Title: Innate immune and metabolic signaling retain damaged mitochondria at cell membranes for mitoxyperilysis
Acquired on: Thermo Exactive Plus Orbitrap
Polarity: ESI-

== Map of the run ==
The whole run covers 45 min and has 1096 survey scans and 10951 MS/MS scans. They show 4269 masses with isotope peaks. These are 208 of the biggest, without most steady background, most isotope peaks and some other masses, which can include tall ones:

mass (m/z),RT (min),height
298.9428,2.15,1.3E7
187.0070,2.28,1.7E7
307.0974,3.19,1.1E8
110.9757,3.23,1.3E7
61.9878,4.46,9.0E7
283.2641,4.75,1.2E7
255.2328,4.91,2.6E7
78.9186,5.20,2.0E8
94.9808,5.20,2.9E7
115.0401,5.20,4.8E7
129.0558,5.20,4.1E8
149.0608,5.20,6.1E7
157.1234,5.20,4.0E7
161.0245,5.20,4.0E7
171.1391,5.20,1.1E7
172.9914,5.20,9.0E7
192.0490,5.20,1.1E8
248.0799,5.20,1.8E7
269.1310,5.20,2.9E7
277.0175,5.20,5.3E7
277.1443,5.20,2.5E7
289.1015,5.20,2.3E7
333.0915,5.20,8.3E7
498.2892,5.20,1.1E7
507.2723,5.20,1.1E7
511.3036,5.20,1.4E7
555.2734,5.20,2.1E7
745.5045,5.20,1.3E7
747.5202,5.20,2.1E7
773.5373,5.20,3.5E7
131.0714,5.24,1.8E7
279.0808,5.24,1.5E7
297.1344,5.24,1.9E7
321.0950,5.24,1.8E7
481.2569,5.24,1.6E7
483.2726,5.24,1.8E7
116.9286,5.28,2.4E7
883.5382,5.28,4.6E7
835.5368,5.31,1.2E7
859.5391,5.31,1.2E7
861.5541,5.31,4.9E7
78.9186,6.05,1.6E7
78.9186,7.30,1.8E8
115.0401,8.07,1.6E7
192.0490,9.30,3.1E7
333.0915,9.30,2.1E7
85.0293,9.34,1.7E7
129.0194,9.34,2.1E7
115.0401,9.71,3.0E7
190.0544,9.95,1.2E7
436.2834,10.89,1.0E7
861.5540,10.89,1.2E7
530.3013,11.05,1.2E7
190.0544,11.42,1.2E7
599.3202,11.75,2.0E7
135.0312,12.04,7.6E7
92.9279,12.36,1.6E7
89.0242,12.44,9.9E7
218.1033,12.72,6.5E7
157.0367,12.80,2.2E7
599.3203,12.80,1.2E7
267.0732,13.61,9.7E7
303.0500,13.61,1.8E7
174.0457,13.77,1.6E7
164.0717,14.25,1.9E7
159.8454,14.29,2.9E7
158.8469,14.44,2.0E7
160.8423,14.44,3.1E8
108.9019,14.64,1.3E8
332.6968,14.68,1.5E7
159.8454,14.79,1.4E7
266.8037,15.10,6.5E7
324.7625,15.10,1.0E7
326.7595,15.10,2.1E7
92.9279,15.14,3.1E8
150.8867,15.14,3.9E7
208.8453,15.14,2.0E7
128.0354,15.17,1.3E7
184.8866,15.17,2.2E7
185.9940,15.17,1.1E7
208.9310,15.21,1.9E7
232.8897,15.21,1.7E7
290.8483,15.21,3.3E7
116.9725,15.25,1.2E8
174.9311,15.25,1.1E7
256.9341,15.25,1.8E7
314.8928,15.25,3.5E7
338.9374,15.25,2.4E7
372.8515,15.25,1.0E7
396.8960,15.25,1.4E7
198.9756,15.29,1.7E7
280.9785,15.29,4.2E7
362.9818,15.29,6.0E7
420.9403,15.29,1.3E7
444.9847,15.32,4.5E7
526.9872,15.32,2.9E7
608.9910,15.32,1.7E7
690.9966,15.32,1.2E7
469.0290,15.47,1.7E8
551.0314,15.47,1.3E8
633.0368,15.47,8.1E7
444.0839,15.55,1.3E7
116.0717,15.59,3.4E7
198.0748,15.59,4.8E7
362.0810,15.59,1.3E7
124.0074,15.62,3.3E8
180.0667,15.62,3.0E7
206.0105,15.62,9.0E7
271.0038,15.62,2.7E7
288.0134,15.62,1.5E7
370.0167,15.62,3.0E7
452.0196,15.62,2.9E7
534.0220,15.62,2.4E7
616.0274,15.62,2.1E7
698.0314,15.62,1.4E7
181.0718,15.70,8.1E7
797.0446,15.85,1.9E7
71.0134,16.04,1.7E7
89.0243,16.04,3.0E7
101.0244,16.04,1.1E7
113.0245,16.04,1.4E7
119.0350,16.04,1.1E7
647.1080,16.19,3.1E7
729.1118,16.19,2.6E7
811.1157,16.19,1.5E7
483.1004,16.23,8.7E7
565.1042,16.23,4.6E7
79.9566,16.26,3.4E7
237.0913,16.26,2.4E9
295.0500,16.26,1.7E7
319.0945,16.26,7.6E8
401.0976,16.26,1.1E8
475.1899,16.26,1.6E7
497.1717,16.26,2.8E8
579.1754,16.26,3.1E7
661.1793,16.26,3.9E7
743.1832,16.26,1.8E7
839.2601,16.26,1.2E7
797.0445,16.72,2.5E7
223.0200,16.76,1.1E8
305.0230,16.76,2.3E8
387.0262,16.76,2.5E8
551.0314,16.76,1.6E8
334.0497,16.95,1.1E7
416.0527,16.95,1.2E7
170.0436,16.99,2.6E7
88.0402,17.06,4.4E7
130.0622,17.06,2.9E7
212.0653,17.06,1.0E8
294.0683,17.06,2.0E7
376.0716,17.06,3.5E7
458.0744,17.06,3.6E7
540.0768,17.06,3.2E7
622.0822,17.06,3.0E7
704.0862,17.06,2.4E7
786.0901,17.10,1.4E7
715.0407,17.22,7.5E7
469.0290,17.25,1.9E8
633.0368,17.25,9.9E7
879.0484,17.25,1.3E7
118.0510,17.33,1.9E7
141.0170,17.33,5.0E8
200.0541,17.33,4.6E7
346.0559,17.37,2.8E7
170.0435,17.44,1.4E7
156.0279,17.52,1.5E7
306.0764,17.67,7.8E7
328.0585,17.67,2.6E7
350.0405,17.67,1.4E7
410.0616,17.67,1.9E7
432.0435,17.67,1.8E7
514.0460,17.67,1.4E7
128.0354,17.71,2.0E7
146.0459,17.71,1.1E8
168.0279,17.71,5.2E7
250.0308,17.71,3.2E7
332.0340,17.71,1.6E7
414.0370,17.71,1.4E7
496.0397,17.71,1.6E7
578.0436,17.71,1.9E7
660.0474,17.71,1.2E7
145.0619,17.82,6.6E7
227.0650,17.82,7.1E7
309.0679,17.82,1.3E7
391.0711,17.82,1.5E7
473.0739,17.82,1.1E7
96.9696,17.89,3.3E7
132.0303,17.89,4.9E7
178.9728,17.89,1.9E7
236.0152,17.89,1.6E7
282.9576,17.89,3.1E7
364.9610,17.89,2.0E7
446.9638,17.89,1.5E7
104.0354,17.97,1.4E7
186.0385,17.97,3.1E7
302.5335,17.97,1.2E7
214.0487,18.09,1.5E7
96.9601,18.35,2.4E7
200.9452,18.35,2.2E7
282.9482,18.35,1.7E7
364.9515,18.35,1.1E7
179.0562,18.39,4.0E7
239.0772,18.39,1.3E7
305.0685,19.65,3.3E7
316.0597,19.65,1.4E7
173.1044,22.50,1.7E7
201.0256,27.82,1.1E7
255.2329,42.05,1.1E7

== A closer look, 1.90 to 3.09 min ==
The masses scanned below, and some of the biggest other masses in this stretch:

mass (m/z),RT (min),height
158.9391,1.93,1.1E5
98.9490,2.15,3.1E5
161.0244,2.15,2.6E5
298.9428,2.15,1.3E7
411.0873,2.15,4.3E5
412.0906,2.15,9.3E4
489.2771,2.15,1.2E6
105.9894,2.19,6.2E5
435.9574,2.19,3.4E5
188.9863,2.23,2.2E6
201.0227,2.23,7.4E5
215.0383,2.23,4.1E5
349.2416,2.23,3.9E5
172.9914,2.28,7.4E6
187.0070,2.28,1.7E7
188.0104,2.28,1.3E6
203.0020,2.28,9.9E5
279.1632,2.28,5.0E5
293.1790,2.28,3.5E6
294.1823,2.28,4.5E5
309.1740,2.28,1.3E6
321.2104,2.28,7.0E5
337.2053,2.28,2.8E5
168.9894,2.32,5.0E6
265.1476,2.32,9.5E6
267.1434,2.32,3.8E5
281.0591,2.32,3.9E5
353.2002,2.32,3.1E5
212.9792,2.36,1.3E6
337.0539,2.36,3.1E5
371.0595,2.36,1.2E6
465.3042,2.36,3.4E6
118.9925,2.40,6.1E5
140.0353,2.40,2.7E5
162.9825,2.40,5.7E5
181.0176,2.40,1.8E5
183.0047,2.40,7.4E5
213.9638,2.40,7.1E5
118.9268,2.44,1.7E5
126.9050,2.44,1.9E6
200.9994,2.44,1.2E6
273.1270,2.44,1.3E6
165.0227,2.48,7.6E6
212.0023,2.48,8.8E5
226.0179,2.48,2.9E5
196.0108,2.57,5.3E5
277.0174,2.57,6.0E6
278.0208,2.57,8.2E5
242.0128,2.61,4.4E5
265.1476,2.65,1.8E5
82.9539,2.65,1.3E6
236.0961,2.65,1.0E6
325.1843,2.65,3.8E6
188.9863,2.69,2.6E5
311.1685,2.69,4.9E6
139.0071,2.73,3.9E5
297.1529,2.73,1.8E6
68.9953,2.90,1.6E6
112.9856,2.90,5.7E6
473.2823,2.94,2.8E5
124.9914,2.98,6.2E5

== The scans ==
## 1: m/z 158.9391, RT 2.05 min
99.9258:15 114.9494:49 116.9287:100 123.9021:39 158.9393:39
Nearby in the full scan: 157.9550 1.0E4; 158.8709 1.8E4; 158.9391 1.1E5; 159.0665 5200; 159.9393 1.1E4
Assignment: Likely inorganic or metal-containing ion. Estimated probability 0.80.

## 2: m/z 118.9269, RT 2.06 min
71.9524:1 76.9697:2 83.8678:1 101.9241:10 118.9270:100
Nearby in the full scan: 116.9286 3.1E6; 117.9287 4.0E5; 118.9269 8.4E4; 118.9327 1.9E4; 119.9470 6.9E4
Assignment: Likely inorganic or metal-containing ion. Estimated probability 0.65.

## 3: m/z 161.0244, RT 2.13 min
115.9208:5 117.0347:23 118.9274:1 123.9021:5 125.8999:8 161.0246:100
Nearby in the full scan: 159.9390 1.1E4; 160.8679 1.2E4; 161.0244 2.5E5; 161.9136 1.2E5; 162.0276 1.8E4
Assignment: C9H5O3-; most likely C9H6O3 as [M-H]-. No structure assigned. Estimated probability 0.98. Likely class: Coumarins and derivatives.
Annotated peaks:
  117.0347 = C8H5O-
  161.0246 = C9H5O3- precursor
Candidates for C9H6O3 [M-H]-, with the chance of each:
  4-Hydroxycoumarin, O=c1cc(O)c2ccccc2o1: 0.39
  other: 0.61

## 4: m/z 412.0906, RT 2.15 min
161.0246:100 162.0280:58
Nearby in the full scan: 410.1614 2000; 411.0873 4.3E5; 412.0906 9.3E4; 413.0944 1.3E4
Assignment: Tentatively O=c1oc2ccccc2c(O)c1C(c1ccccc1)c1c(O)c2ccccc2oc1=O (C25H16O6, [M-H]-). What was isolated is the M+1 isotope of that ion. Estimated probability 0.56.

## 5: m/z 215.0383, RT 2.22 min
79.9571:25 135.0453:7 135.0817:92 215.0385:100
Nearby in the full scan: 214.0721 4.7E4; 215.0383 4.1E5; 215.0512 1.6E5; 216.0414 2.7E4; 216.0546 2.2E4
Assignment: C9H11O4S-; most likely C9H12O4S as [M-H]-. No structure assigned. Estimated probability 1.00.
Annotated peaks:
  135.0453 = C8H7O2-
  135.0817 = C9H11O-
  215.0385 = C9H11O4S- precursor
Candidates for C9H12O4S [M-H]-, with the chance of each:
  4-isopropylphenyl sulfate, CC(C)c1ccc(OS(=O)(=O)O)cc1: 0.13
  CC(C)c1cccc(OS(=O)(=O)O)c1 (in silico): 0.07
  other: 0.80

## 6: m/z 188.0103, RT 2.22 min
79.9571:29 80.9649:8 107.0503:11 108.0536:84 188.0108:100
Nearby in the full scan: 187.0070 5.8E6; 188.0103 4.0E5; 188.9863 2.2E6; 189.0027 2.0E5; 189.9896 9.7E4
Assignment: Composition C7H7O4S-; not identified further. What was isolated is the M+1 isotope of that ion.

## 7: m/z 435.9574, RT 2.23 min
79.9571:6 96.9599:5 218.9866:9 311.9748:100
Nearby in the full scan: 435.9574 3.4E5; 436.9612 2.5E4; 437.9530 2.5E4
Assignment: Likely inorganic or metal-containing ion. Estimated probability 0.80.

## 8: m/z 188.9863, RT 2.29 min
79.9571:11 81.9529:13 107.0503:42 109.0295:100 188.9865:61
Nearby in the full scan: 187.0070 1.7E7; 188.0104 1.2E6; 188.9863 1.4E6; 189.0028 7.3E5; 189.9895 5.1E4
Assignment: C6H5O5S-; most likely C6H6O5S as [M-H]-. No structure assigned. Estimated probability 1.00.
Annotated peaks:
  109.0295 = C6H5O2-
  188.9865 = C6H5O5S- precursor
Candidates for C6H6O5S [M-H]-, with the chance of each:
  Pyrocatechol sulfate, O=S(=O)(O)Oc1ccccc1O: 0.45
  Quinol sulfate, O=S(=O)(O)Oc1ccc(O)cc1: 0.05
  2,6-dioxocyclohex-3-ene-1-sulfonic acid, O=C1C=CCC(=O)C1S(=O)(=O)O: 0.03
  other: 0.47

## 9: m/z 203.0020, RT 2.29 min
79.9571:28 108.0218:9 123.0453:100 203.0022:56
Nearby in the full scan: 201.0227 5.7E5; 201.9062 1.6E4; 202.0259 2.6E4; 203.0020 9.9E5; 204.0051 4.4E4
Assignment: C7H7O5S-; most likely C7H8O5S as [M-H]-. No structure assigned. Estimated probability 1.00.
Annotated peaks:
  123.0453 = C7H7O2-
  203.0022 = C7H7O5S- precursor
Candidates for C7H8O5S [M-H]-, with the chance of each:
  2-Methoxyphenol sulfate, COc1ccccc1OS(=O)(=O)O: 0.26
  3-Methoxyphenol sulfate, COc1cccc(OS(=O)(=O)O)c1: 0.07
  other: 0.67

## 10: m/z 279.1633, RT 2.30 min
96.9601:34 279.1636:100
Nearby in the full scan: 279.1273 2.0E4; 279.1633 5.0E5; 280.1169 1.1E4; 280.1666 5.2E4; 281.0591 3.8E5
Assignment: Candidate ion formulas, none certain: C13H27O4S-, score 0.64. If right, neutral C13H28O4S, [M-H]-. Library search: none.

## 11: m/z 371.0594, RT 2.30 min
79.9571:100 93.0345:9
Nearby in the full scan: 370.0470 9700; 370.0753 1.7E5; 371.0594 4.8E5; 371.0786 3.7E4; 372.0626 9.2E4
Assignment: C19H15O6S-; most likely C19H16O6S as [M-H]-. No structure assigned. Estimated probability 0.96.
Annotated peaks:
  93.0345 = C6H5O-
Candidates for C19H16O6S [M-H]-, with the chance of each:
  2-[hydroxy-bis(4-hydroxyphenyl)methyl]benzenesulfonic acid, O=S(=O)(O)c1ccccc1C(O)(c1ccc(O)cc1)c1ccc(O)cc1: 0.29
  O=S(=O)(O)C(Oc1ccccc1)(Oc1ccccc1)Oc1ccccc1 (in silico): 0.07
  other: 0.64

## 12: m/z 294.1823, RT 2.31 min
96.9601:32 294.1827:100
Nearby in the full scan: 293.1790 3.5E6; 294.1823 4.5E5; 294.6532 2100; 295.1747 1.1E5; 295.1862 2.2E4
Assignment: C14H29O4S-; most likely C14H30O4S as [M-H]-. No structure assigned. What was isolated is the M+1 isotope of that ion. Estimated probability 0.90.

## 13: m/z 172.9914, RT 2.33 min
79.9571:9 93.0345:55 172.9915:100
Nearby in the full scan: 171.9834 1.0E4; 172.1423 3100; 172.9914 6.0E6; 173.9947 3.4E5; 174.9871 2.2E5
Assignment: Phenylsulfate, O=S(=O)(O)Oc1ccccc1; C6H6O4S, [M-H]-. No standard was run. Estimated probability 0.91.
Annotated peaks:
  93.0345 = C6H5O- (*Oc1ccccc1)
  172.9915 = C6H5O4S- precursor
Candidates for C6H6O4S [M-H]-, with the chance of each:
  Phenylsulfate, O=S(=O)(O)Oc1ccccc1: 0.91
  other: 0.09

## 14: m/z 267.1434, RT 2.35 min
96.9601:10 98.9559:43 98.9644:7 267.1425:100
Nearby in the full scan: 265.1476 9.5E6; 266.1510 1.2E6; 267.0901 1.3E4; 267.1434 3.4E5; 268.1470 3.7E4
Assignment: Likely inorganic or metal-containing ion. Estimated probability 0.80.

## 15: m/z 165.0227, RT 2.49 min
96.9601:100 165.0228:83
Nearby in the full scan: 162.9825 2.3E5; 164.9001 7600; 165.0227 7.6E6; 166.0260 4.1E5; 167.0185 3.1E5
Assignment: C5H9O4S-; most likely C5H10O4S as [M-H]-. No structure assigned. Estimated probability 0.98.
Annotated peaks:
  96.9601 = HO4S-
  165.0228 = C5H9O4S- precursor
Candidates for C5H10O4S [M-H]-, with the chance of each:
  [(3-methylbut-2-en-1-yl)oxy]sulfonic acid, CC(C)=CCOS(=O)(=O)O: 0.16
  pent-2-enyl hydrogen sulfate, CCC=CCOS(=O)(=O)O (in silico): 0.03
  other: 0.81

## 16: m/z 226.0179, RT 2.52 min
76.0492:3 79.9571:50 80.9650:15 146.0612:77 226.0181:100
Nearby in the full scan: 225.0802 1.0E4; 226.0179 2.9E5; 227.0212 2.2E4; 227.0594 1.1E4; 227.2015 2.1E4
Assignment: C9H8NO4S-; most likely C9H9NO4S as [M-H]-. No structure assigned. Estimated probability 1.00.
Annotated peaks:
  80.9650 = HO3S-
  146.0612 = C9H8NO-
  226.0181 = C9H8NO4S- precursor
Candidates for C9H9NO4S [M-H]-, with the chance of each:
  (3-methyl-1H-indol-5-yl) hydrogen sulfate, Cc1c[nH]c2ccc(OS(=O)(=O)O)cc12: 0.08
  Cn1cc(OS(=O)(=O)O)c2ccccc21 (in silico): 0.03
  other: 0.89

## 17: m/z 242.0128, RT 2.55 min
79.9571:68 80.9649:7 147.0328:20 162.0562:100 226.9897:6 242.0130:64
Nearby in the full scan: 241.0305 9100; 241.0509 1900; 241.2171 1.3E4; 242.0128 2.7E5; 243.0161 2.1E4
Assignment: C9H8NO5S-; most likely C9H9NO5S as [M-H]-. No structure assigned. Estimated probability 0.99.
Annotated peaks:
  80.9649 = HO3S-
  147.0328 = C8H5NO2-•
  162.0562 = C9H8NO2-
  242.0130 = C9H8NO5S- precursor
Candidates for C9H9NO5S [M-H]-, with the chance of each:
  (6-methoxy-1H-indol-5-yl) hydrogen sulfate, COc1cc2[nH]ccc2cc1OS(=O)(=O)O: 0.19
  Cn1ccc2cc(OS(=O)(=O)O)c(O)cc21 (in silico): 0.07
  other: 0.74

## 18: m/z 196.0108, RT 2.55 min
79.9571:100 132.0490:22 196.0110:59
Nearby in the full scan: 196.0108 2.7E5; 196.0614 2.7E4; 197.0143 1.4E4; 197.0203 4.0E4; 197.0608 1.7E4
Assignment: C5H10NO3S2-; most likely C5H11NO3S2 as [M-H]-. No structure assigned. Estimated probability 0.92.
Annotated peaks:
  132.0490 = C5H10NOS-
  196.0110 = C5H10NO3S2- precursor

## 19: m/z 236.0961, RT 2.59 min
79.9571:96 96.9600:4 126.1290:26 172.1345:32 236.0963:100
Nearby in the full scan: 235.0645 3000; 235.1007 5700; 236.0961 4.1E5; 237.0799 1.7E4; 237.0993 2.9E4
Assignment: C9H18NO4S-; most likely C9H19NO4S as [M-H]-. No structure assigned. Estimated probability 0.99.
Annotated peaks:
  96.9600 = HO4S-
  126.1290 = C8H16N-
  172.1345 = C9H18NO2-
  236.0963 = C9H18NO4S- precursor
Candidates for C9H19NO4S [M-H]-, with the chance of each:
  (dibutylamino)-oxomethanesulfonic acid, CCCCN(CCCC)C(=O)S(=O)(=O)O: 0.11
  other: 0.89

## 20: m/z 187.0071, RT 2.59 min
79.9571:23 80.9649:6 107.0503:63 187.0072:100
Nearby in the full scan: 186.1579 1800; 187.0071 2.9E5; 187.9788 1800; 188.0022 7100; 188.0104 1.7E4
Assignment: Likely p-Cresol sulfate, Cc1ccc(OS(=O)(=O)O)cc1 (C7H8O4S, [M-H]-). Estimated probability 0.74.
Annotated peaks:
  80.9649 = HO3S-
  107.0503 = C7H7O- (*Oc1ccc(C)cc1)
  187.0072 = C7H7O4S- precursor
Candidates for C7H8O4S [M-H]-, with the chance of each:
  p-Cresol sulfate, Cc1ccc(OS(=O)(=O)O)cc1: 0.74
  o-cresol sulfate, Cc1ccccc1OS(=O)(=O)O: 0.05
  other: 0.21

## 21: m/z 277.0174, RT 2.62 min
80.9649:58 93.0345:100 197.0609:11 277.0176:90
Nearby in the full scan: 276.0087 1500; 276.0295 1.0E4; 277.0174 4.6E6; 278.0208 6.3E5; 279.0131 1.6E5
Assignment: C13H9O5S-; most likely C13H10O5S as [M-H]-. No structure assigned. Estimated probability 0.96.
Annotated peaks:
  80.9649 = HO3S-
  93.0345 = C6H5O-
  197.0609 = C13H9O2-
  277.0176 = C13H9O5S- precursor
Candidates for C13H10O5S [M-H]-, with the chance of each:
  2-phenoxycarbonylbenzenesulfonic acid, O=C(Oc1ccccc1)c1ccccc1S(=O)(=O)O: 0.25
  2-(2-hydroxybenzoyl)benzenesulfonic acid, O=C(c1ccccc1O)c1ccccc1S(=O)(=O)O: 0.19
  O=C(c1ccc(O)cc1)c1ccccc1S(=O)(=O)O (in silico): 0.04
  other: 0.52

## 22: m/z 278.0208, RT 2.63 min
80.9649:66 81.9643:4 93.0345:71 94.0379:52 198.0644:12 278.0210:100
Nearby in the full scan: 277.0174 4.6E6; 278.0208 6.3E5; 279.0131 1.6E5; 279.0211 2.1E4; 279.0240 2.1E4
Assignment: C13H9O5S-; most likely C13H10O5S as [M-H]-. No structure assigned. What was isolated is the M+1 isotope of that ion. Estimated probability 0.87.

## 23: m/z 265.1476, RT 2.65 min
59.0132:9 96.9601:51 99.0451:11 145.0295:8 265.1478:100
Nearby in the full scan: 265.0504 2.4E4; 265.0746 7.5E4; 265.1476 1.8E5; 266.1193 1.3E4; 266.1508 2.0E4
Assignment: Candidate ion formulas, none certain: C12H25O4S-, score 0.75. If right, neutral C12H26O4S, [M-H]-. Under C12H25O4S-: assigned product ions: 99.0451 C5H7O2-, 96.9601 HO4S-, 59.0132 C2H3O2-. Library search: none.

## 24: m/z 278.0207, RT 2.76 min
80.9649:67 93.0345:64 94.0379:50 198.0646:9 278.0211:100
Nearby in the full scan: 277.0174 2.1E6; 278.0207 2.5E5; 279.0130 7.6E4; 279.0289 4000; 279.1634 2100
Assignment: C13H9O5S-; most likely C13H10O5S as [M-H]-. No structure assigned. What was isolated is the M+1 isotope of that ion. Estimated probability 0.84.

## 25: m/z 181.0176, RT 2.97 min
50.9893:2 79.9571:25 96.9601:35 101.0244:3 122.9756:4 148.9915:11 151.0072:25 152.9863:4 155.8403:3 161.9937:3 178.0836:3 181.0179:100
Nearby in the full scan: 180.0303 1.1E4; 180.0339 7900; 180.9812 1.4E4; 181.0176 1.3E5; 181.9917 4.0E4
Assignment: C5H9O5S-; most likely C5H10O5S as [M-H]-. No structure assigned. Estimated probability 0.97.
Annotated peaks:
  96.9601 = HO4S-
  101.0244 = C4H5O3-
  122.9756 = C2H3O4S-
  148.9915 = C4H5O4S-
  151.0072 = C4H7O4S-
  152.9863 = C3H5O5S-
  181.0179 = C5H9O5S- precursor
Candidates for C5H10O5S [M-H]-, with the chance of each:
  CC1(COS(=O)(=O)O)COC1 (in silico): 0.11
  (5-methyl-2,2-dioxo-1,3,2-dioxathian-5-yl)methanol, CC1(CO)COS(=O)(=O)OC1: 0.07
  other: 0.82

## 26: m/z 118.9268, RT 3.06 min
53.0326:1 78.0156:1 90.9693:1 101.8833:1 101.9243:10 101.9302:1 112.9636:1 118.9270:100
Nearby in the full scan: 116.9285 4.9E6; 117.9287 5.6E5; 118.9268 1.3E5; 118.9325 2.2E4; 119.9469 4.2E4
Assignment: Likely inorganic or metal-containing ion. Estimated probability 0.65.

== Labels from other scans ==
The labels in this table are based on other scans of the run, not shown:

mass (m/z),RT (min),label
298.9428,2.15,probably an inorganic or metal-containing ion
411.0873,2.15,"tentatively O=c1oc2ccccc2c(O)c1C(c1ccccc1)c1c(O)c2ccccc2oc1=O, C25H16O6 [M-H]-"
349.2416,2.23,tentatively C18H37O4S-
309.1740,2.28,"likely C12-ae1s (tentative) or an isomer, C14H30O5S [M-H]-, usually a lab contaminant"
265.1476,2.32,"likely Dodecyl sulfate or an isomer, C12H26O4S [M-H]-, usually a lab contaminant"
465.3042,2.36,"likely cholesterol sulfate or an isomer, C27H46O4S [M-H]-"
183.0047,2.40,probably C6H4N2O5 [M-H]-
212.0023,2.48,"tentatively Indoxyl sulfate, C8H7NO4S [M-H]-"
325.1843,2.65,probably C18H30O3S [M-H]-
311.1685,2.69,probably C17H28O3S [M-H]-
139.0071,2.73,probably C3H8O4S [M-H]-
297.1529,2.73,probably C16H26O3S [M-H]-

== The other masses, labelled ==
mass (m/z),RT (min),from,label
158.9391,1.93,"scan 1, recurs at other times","probably an inorganic or metal-containing ion (perhaps background, or a peak's tail)"
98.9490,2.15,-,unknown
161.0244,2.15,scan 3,probably C9H6O3 [M-H]-
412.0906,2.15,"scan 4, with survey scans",probably an isotope peak of 411.0873
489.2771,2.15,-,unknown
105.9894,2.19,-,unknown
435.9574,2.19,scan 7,probably an inorganic or metal-containing ion
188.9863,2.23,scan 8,probably C6H6O5S [M-H]-
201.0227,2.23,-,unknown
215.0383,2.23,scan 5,probably C9H12O4S [M-H]-
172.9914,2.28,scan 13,"Phenylsulfate, C6H6O4S [M-H]-"
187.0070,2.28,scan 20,"likely p-Cresol sulfate, C7H8O4S [M-H]-"
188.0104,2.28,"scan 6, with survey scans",probably an isotope peak of 187.0070
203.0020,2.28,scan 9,probably C7H8O5S [M-H]-
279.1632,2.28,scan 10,unknown
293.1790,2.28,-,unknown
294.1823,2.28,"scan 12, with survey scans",probably an isotope peak of 293.1790
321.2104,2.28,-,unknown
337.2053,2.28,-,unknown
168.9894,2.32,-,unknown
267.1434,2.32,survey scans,probably an isotope peak of 265.1476
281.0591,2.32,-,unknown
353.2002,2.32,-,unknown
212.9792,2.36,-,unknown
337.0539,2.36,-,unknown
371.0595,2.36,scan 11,probably C19H16O6S [M-H]-
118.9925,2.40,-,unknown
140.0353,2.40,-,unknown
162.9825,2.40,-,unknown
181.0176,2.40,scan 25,probably C5H10O5S [M-H]-
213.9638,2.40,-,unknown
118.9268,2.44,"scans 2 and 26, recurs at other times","probably an inorganic or metal-containing ion (perhaps background, or a peak's tail)"
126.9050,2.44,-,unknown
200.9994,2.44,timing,probably [M+Cl]- of the molecule that gives 165.0227 (C5H10O4S)
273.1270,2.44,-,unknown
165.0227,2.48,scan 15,probably C5H10O4S [M-H]-
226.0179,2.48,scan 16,probably C9H9NO4S [M-H]-
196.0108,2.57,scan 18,probably C5H11NO3S2 [M-H]-
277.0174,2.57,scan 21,probably C13H10O5S [M-H]-
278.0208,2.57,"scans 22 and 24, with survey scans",probably an isotope peak of 277.0174
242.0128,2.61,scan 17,probably C9H9NO5S [M-H]-
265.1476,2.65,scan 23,unknown
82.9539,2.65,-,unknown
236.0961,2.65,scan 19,probably C9H19NO4S [M-H]-
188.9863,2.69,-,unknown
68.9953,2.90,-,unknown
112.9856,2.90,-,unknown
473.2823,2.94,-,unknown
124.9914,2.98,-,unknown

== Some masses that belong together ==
- At 2.48 min, 2 masses probably come from one molecule, C5H10O4S: 165.0227 [M-H]- and 200.9994 [M+Cl]-.